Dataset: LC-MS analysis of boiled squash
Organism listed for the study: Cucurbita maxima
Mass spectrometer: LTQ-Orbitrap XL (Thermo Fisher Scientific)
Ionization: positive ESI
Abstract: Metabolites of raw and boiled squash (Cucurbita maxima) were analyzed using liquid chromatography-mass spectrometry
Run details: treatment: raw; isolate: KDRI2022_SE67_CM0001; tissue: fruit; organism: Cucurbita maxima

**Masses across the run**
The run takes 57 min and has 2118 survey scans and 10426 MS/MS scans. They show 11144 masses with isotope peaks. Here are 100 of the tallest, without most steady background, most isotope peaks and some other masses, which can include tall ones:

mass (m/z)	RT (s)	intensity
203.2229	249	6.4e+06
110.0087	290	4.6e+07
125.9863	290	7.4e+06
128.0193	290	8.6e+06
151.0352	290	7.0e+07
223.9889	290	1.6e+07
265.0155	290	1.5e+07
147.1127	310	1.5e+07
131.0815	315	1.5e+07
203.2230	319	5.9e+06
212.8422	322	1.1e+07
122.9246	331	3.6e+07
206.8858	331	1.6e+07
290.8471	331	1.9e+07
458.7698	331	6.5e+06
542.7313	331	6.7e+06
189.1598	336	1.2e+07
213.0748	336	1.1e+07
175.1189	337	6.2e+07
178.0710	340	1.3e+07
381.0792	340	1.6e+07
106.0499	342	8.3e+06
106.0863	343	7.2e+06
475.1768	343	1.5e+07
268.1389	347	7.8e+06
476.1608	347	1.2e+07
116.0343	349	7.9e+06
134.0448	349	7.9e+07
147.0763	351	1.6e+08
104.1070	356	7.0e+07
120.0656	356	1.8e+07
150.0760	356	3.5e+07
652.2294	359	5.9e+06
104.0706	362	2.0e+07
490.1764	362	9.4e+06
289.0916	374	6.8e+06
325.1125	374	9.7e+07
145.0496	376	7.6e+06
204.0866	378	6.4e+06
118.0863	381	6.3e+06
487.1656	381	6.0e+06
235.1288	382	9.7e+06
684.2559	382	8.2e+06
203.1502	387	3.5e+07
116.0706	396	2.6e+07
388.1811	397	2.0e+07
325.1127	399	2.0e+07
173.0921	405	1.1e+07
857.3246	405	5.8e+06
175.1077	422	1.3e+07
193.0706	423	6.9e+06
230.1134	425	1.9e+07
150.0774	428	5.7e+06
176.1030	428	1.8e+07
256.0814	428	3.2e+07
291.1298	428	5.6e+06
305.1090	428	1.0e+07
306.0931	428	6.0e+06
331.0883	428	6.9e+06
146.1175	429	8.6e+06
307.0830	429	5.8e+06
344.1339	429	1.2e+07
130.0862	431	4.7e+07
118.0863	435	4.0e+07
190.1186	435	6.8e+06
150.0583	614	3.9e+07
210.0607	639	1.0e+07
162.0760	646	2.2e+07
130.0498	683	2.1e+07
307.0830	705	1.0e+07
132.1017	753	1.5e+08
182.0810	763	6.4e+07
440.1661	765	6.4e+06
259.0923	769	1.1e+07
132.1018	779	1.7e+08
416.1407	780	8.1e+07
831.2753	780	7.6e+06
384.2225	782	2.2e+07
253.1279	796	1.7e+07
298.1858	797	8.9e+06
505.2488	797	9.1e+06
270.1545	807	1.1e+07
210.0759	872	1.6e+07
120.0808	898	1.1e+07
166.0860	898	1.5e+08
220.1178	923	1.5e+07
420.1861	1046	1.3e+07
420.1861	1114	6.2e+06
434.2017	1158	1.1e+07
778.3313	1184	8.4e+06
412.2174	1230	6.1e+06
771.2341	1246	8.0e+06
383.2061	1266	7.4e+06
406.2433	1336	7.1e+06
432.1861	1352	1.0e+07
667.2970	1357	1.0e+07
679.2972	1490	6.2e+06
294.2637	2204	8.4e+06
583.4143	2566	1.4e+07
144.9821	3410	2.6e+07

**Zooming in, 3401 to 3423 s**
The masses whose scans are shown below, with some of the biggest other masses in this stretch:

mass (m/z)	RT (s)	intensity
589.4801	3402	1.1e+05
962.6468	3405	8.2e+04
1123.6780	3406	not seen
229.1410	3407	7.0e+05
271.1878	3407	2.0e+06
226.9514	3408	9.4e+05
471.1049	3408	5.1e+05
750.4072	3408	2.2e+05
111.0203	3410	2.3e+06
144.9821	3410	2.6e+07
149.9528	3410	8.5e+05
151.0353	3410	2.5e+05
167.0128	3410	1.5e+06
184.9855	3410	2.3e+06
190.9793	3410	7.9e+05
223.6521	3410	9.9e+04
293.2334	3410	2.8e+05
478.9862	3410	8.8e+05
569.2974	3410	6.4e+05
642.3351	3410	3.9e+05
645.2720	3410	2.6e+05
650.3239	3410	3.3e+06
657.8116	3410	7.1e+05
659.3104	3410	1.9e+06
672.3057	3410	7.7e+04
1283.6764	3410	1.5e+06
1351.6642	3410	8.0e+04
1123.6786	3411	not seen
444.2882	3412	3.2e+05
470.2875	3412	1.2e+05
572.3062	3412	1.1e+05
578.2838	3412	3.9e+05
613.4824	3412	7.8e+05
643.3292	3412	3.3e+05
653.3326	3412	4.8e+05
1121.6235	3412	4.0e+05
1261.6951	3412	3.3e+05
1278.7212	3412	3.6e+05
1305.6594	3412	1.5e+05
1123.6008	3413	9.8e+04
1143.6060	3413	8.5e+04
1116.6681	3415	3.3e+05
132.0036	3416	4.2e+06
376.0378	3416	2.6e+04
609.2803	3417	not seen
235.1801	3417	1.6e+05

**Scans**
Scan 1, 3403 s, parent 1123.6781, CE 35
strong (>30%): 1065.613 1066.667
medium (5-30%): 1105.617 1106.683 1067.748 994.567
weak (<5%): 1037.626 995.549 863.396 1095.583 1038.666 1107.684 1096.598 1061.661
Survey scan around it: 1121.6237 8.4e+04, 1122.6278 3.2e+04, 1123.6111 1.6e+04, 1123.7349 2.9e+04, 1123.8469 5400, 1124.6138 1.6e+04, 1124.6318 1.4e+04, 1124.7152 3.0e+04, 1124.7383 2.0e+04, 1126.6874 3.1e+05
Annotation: [M+Na]+ of C60H92N8O11; a weak lead is Aureobasidin A, CCC(C)C1NC(=O)C2CCCN2C(=O)C(Cc2ccccc2)N(C)C(=O)C(Cc2ccccc2)NC(=O)C(C(C)C)N(C)C(=O)C(C(C)CC)OC(=O)C(C(C)(C)O)N(C)C(=O)C(CC(C)C)NC(=O)C(C(C)C)N(C)C1=O or something close to it. This scan alone may not settle the call. (p = 0.67).
Structure candidates for C60H92N8O11 [M+Na]+, most likely first: Aureobasidin A, CCC(C)C1NC(=O)C2CCCN2C(=O)C(Cc2ccccc2)N(C)C(=O)C(Cc2ccccc2)NC(=O)C(C(C)C)N(C)C(=O)C(C(C)CC)OC(=O)C(C(C)(C)O)N(C)C(=O)C(CC(C)C)NC(=O)C(C(C)C)N(C)C1=O, p=0.14; not listed, p=0.86

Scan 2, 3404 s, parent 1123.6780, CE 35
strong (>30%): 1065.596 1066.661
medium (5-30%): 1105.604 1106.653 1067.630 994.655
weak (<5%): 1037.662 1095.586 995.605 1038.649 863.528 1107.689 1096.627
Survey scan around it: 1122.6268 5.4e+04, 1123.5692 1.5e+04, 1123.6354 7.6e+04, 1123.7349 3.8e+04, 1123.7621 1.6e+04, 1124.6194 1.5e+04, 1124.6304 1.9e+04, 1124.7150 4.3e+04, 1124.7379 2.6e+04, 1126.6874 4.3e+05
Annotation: Mass differences fit NH3 to 1106.653. [M+Na]+ of C60H92N8O11; a weak lead is Aureobasidin A, CCC(C)C1NC(=O)C2CCCN2C(=O)C(Cc2ccccc2)N(C)C(=O)C(Cc2ccccc2)NC(=O)C(C(C)C)N(C)C(=O)C(C(C)CC)OC(=O)C(C(C)(C)O)N(C)C(=O)C(CC(C)C)NC(=O)C(C(C)C)N(C)C1=O or something close to it. This scan alone may not settle the call. (p = 0.67).
Structure candidates for C60H92N8O11 [M+Na]+, most likely first: Aureobasidin A, CCC(C)C1NC(=O)C2CCCN2C(=O)C(Cc2ccccc2)N(C)C(=O)C(Cc2ccccc2)NC(=O)C(C(C)C)N(C)C(=O)C(C(C)CC)OC(=O)C(C(C)(C)O)N(C)C(=O)C(CC(C)C)NC(=O)C(C(C)C)N(C)C1=O, p=0.14; not listed, p=0.86

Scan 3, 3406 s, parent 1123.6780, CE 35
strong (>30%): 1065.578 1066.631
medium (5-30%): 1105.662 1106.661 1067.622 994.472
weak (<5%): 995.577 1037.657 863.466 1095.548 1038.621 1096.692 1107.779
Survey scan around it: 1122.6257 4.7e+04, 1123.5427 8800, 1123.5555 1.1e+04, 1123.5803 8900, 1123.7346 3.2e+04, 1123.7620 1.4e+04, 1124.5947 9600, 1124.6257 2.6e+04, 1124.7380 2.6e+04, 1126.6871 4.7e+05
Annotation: Mass differences fit H2O to 1105.662. Best ion formula, uncertain: C60H92N8NaO11+. This scan alone may not settle the call. Some main peaks are unassigned, so the spectrum may be mixed.

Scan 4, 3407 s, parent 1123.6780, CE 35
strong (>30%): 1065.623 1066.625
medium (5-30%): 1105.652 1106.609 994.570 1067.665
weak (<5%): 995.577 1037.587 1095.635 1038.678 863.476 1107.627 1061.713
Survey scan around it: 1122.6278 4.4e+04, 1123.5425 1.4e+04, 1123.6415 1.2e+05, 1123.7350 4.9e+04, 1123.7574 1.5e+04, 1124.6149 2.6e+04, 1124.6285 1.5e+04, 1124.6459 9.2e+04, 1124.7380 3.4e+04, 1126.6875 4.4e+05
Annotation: [M+Na]+ of C60H92N8O11; a weak lead is Aureobasidin A, CCC(C)C1NC(=O)C2CCCN2C(=O)C(Cc2ccccc2)N(C)C(=O)C(Cc2ccccc2)NC(=O)C(C(C)C)N(C)C(=O)C(C(C)CC)OC(=O)C(C(C)(C)O)N(C)C(=O)C(CC(C)C)NC(=O)C(C(C)C)N(C)C1=O or something close to it. This scan alone may not settle the call. (p = 0.66).
Structure candidates for C60H92N8O11 [M+Na]+, most likely first: Aureobasidin A, CCC(C)C1NC(=O)C2CCCN2C(=O)C(Cc2ccccc2)N(C)C(=O)C(Cc2ccccc2)NC(=O)C(C(C)C)N(C)C(=O)C(C(C)CC)OC(=O)C(C(C)(C)O)N(C)C(=O)C(CC(C)C)NC(=O)C(C(C)C)N(C)C1=O, p=0.14; not listed, p=0.86

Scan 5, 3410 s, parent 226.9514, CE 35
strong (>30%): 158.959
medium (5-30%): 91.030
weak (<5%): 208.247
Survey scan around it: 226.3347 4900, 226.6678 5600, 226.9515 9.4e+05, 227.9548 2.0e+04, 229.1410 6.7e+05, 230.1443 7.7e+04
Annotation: Reads as salt cluster ion. (p = 0.65)

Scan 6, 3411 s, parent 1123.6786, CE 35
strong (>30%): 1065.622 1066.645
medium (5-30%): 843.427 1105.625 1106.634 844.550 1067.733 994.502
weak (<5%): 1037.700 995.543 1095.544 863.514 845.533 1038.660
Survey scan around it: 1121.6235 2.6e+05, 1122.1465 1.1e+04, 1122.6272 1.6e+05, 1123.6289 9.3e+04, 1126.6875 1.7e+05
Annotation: [M+Na]+ of C60H92N8O11; a weak lead is Aureobasidin A, CCC(C)C1NC(=O)C2CCCN2C(=O)C(Cc2ccccc2)N(C)C(=O)C(Cc2ccccc2)NC(=O)C(C(C)C)N(C)C(=O)C(C(C)CC)OC(=O)C(C(C)(C)O)N(C)C(=O)C(CC(C)C)NC(=O)C(C(C)C)N(C)C1=O or something close to it. This scan alone may not settle the call. (p = 0.66).
Structure candidates for C60H92N8O11 [M+Na]+, most likely first: Aureobasidin A, CCC(C)C1NC(=O)C2CCCN2C(=O)C(Cc2ccccc2)N(C)C(=O)C(Cc2ccccc2)NC(=O)C(C(C)C)N(C)C(=O)C(C(C)CC)OC(=O)C(C(C)(C)O)N(C)C(=O)C(CC(C)C)NC(=O)C(C(C)C)N(C)C1=O, p=0.14; not listed, p=0.86

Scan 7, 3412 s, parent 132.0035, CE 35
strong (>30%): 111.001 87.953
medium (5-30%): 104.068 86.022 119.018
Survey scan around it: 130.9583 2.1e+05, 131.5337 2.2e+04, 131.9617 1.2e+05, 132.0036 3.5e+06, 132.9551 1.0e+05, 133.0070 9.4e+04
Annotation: Reads as inorganic or metal-containing ion. This scan alone may not settle the call. (p = 0.78)

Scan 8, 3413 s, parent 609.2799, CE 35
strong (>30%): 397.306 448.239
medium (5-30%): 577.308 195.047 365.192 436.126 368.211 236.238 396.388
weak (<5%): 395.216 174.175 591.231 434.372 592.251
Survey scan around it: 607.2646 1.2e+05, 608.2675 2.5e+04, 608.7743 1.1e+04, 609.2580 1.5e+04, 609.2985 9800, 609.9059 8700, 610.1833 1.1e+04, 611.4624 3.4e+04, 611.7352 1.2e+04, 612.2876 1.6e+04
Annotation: Ion formula C33H41N2O9+; adduct and structure open. This scan alone may not settle the call.

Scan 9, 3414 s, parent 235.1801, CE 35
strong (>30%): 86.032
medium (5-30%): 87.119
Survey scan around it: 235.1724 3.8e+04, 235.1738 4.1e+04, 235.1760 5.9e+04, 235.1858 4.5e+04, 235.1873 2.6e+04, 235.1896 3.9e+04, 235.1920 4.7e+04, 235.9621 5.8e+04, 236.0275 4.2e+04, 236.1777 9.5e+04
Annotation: Best ion formula, uncertain: C14H23N2O+. Some main peaks are unassigned, so the spectrum may be mixed.

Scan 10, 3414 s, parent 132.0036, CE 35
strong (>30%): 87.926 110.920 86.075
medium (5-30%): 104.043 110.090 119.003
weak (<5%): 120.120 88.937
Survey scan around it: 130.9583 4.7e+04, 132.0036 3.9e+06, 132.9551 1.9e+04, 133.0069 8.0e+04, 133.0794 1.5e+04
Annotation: Reads as inorganic or metal-containing ion. This scan alone may not settle the call. (p = 0.78)

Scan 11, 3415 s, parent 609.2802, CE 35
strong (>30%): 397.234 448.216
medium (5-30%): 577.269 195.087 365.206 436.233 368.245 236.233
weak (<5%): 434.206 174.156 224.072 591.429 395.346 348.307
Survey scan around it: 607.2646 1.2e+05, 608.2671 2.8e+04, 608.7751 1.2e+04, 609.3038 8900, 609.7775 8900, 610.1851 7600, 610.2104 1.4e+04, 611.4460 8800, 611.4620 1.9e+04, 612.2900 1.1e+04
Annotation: Tentatively Reserpine, COC(=O)C1C2CC3c4[nH]c5cc(OC)ccc5c4CCN3CC2CC(OC(=O)c2cc(OC)c(OC)c(OC)c2)C1OC (C33H40N2O9, [M+H]+). This scan alone may not settle the call. (p = 0.56).
Structure candidates for C33H40N2O9 [M+H]+, most likely first: Reserpine, COC(=O)C1C2CC3c4[nH]c5cc(OC)ccc5c4CCN3CC2CC(OC(=O)c2cc(OC)c(OC)c(OC)c2)C1OC, p=0.56; Methoserpidine, COC(=O)C1C2CC3c4[nH]c5ccc(OC)cc5c4CCN3CC2CC(OC(=O)c2cc(OC)c(OC)c(OC)c2)C1OC, p=0.11; not listed, p=0.33

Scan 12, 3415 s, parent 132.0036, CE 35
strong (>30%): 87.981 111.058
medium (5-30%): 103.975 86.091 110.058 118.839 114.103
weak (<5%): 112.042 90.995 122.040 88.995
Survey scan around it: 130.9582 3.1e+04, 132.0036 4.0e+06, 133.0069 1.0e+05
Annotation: Reads as inorganic or metal-containing ion. (p = 0.80)

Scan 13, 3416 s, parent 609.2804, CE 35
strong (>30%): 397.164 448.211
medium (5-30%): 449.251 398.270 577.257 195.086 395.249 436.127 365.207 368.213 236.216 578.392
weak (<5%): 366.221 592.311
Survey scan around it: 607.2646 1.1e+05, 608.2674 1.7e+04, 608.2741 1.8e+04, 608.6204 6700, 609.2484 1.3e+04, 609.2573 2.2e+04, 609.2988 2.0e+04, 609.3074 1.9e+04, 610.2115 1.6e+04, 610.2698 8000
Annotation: Mass differences fit CH4O to 577.257. Tentatively Reserpine, COC(=O)C1C2CC3c4[nH]c5cc(OC)ccc5c4CCN3CC2CC(OC(=O)c2cc(OC)c(OC)c(OC)c2)C1OC (C33H40N2O9, [M+H]+). This scan alone may not settle the call. (p = 0.52).
Structure candidates for C33H40N2O9 [M+H]+, most likely first: Reserpine, COC(=O)C1C2CC3c4[nH]c5cc(OC)ccc5c4CCN3CC2CC(OC(=O)c2cc(OC)c(OC)c(OC)c2)C1OC, p=0.52; Methoserpidine, COC(=O)C1C2CC3c4[nH]c5ccc(OC)cc5c4CCN3CC2CC(OC(=O)c2cc(OC)c(OC)c(OC)c2)C1OC, p=0.21; not listed, p=0.27

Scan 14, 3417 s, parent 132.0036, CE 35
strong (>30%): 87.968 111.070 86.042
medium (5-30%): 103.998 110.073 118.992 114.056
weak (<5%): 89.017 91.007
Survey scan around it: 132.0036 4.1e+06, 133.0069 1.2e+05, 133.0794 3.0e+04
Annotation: Reads as inorganic or metal-containing ion. This scan alone may not settle the call. (p = 0.78)

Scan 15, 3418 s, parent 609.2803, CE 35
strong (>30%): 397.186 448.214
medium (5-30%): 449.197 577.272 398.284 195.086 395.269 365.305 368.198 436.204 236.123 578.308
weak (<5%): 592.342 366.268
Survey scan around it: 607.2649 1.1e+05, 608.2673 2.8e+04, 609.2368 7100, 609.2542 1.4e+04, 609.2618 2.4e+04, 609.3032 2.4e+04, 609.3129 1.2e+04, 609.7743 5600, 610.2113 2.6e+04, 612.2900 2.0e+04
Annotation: Tentatively Reserpine, COC(=O)C1C2CC3c4[nH]c5cc(OC)ccc5c4CCN3CC2CC(OC(=O)c2cc(OC)c(OC)c(OC)c2)C1OC (C33H40N2O9, [M+H]+). This scan alone may not settle the call. (p = 0.51).
Structure candidates for C33H40N2O9 [M+H]+, most likely first: Reserpine, COC(=O)C1C2CC3c4[nH]c5cc(OC)ccc5c4CCN3CC2CC(OC(=O)c2cc(OC)c(OC)c(OC)c2)C1OC, p=0.51; Methoserpidine, COC(=O)C1C2CC3c4[nH]c5ccc(OC)cc5c4CCN3CC2CC(OC(=O)c2cc(OC)c(OC)c(OC)c2)C1OC, p=0.11; not listed, p=0.38

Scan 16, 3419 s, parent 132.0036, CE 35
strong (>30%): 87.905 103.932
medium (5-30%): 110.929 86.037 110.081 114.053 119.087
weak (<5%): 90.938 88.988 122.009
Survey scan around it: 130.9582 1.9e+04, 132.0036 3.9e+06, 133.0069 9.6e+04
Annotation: Reads as inorganic or metal-containing ion. This scan alone may not settle the call. (p = 0.78)

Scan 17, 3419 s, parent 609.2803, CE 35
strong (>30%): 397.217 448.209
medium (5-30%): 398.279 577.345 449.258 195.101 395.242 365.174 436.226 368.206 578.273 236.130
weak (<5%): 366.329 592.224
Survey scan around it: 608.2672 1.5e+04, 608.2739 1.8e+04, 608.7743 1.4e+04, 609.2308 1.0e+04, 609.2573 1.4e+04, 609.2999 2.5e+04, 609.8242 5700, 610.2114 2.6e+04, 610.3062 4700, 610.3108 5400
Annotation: Tentatively Reserpine, COC(=O)C1C2CC3c4[nH]c5cc(OC)ccc5c4CCN3CC2CC(OC(=O)c2cc(OC)c(OC)c(OC)c2)C1OC (C33H40N2O9, [M+H]+). (p = 0.56). Likely class: Corynanthean-type alkaloids.
Structure candidates for C33H40N2O9 [M+H]+, most likely first: Reserpine, COC(=O)C1C2CC3c4[nH]c5cc(OC)ccc5c4CCN3CC2CC(OC(=O)c2cc(OC)c(OC)c(OC)c2)C1OC, p=0.56; Methoserpidine, COC(=O)C1C2CC3c4[nH]c5ccc(OC)cc5c4CCN3CC2CC(OC(=O)c2cc(OC)c(OC)c(OC)c2)C1OC, p=0.26; not listed, p=0.18

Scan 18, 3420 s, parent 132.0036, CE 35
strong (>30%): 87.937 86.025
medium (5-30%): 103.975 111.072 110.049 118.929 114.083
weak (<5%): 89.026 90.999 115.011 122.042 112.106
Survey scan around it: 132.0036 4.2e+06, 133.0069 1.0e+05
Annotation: Reads as inorganic or metal-containing ion. This scan alone may not settle the call. (p = 0.78)

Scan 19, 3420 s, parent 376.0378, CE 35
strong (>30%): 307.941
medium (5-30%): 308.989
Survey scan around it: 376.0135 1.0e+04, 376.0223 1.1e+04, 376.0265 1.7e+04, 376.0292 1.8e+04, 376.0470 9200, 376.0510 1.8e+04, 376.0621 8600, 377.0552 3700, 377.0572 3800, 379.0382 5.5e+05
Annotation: Best ion formula, uncertain: C15H17Cl3N3O2+. This scan alone may not settle the call. Some main peaks are unassigned, so the spectrum may be mixed.

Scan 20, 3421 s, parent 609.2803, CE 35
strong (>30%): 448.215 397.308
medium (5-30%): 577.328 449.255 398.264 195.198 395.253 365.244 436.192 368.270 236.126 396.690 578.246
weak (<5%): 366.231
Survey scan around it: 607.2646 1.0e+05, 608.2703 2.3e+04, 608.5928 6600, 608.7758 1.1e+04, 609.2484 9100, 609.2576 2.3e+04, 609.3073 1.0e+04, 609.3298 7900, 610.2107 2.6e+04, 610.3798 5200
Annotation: Tentatively Reserpine, COC(=O)C1C2CC3c4[nH]c5cc(OC)ccc5c4CCN3CC2CC(OC(=O)c2cc(OC)c(OC)c(OC)c2)C1OC (C33H40N2O9, [M+H]+). This scan alone may not settle the call. (p = 0.52).
Structure candidates for C33H40N2O9 [M+H]+, most likely first: Reserpine, COC(=O)C1C2CC3c4[nH]c5cc(OC)ccc5c4CCN3CC2CC(OC(=O)c2cc(OC)c(OC)c(OC)c2)C1OC, p=0.52; Methoserpidine, COC(=O)C1C2CC3c4[nH]c5ccc(OC)cc5c4CCN3CC2CC(OC(=O)c2cc(OC)c(OC)c(OC)c2)C1OC, p=0.21; not listed, p=0.27

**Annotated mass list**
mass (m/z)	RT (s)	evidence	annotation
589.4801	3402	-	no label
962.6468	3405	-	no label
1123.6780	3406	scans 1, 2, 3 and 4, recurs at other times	tentatively Aureobasidin A or an isomer, C60H92N8O11 [M+Na]+ (not in the survey scan, so doubtful) (perhaps background, or a peak's tail)
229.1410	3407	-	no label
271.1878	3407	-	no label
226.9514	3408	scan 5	probably a salt cluster ion
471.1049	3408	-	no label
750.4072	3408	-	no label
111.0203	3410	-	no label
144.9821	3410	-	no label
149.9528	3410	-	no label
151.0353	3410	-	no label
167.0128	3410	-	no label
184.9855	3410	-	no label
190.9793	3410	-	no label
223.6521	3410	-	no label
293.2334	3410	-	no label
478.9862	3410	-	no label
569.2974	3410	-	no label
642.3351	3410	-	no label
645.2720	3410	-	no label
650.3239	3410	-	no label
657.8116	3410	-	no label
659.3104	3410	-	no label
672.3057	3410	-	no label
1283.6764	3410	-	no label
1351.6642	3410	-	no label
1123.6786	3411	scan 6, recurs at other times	tentatively Aureobasidin A or an isomer, C60H92N8O11 [M+Na]+ (not in the survey scan, so doubtful) (perhaps background, or a peak's tail)
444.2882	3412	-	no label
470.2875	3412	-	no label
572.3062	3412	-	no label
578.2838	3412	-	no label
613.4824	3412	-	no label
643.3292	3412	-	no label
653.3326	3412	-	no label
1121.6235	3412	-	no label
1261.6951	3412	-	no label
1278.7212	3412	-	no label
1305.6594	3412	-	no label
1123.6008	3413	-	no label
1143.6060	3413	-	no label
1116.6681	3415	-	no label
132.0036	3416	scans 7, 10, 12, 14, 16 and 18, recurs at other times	probably an inorganic or metal-containing ion (perhaps background, or a peak's tail)
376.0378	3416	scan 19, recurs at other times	tentatively C15H17Cl3N3O2+ (the spectrum may be mixed) (perhaps background, or a peak's tail)
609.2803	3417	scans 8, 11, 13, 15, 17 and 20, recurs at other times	tentatively Reserpine, C33H40N2O9 [M+H]+, often an added standard (not in the survey scan, so doubtful) (perhaps background, or a peak's tail)
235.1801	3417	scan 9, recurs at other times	tentatively C14H23N2O+ (the spectrum may be mixed) (perhaps background, or a peak's tail)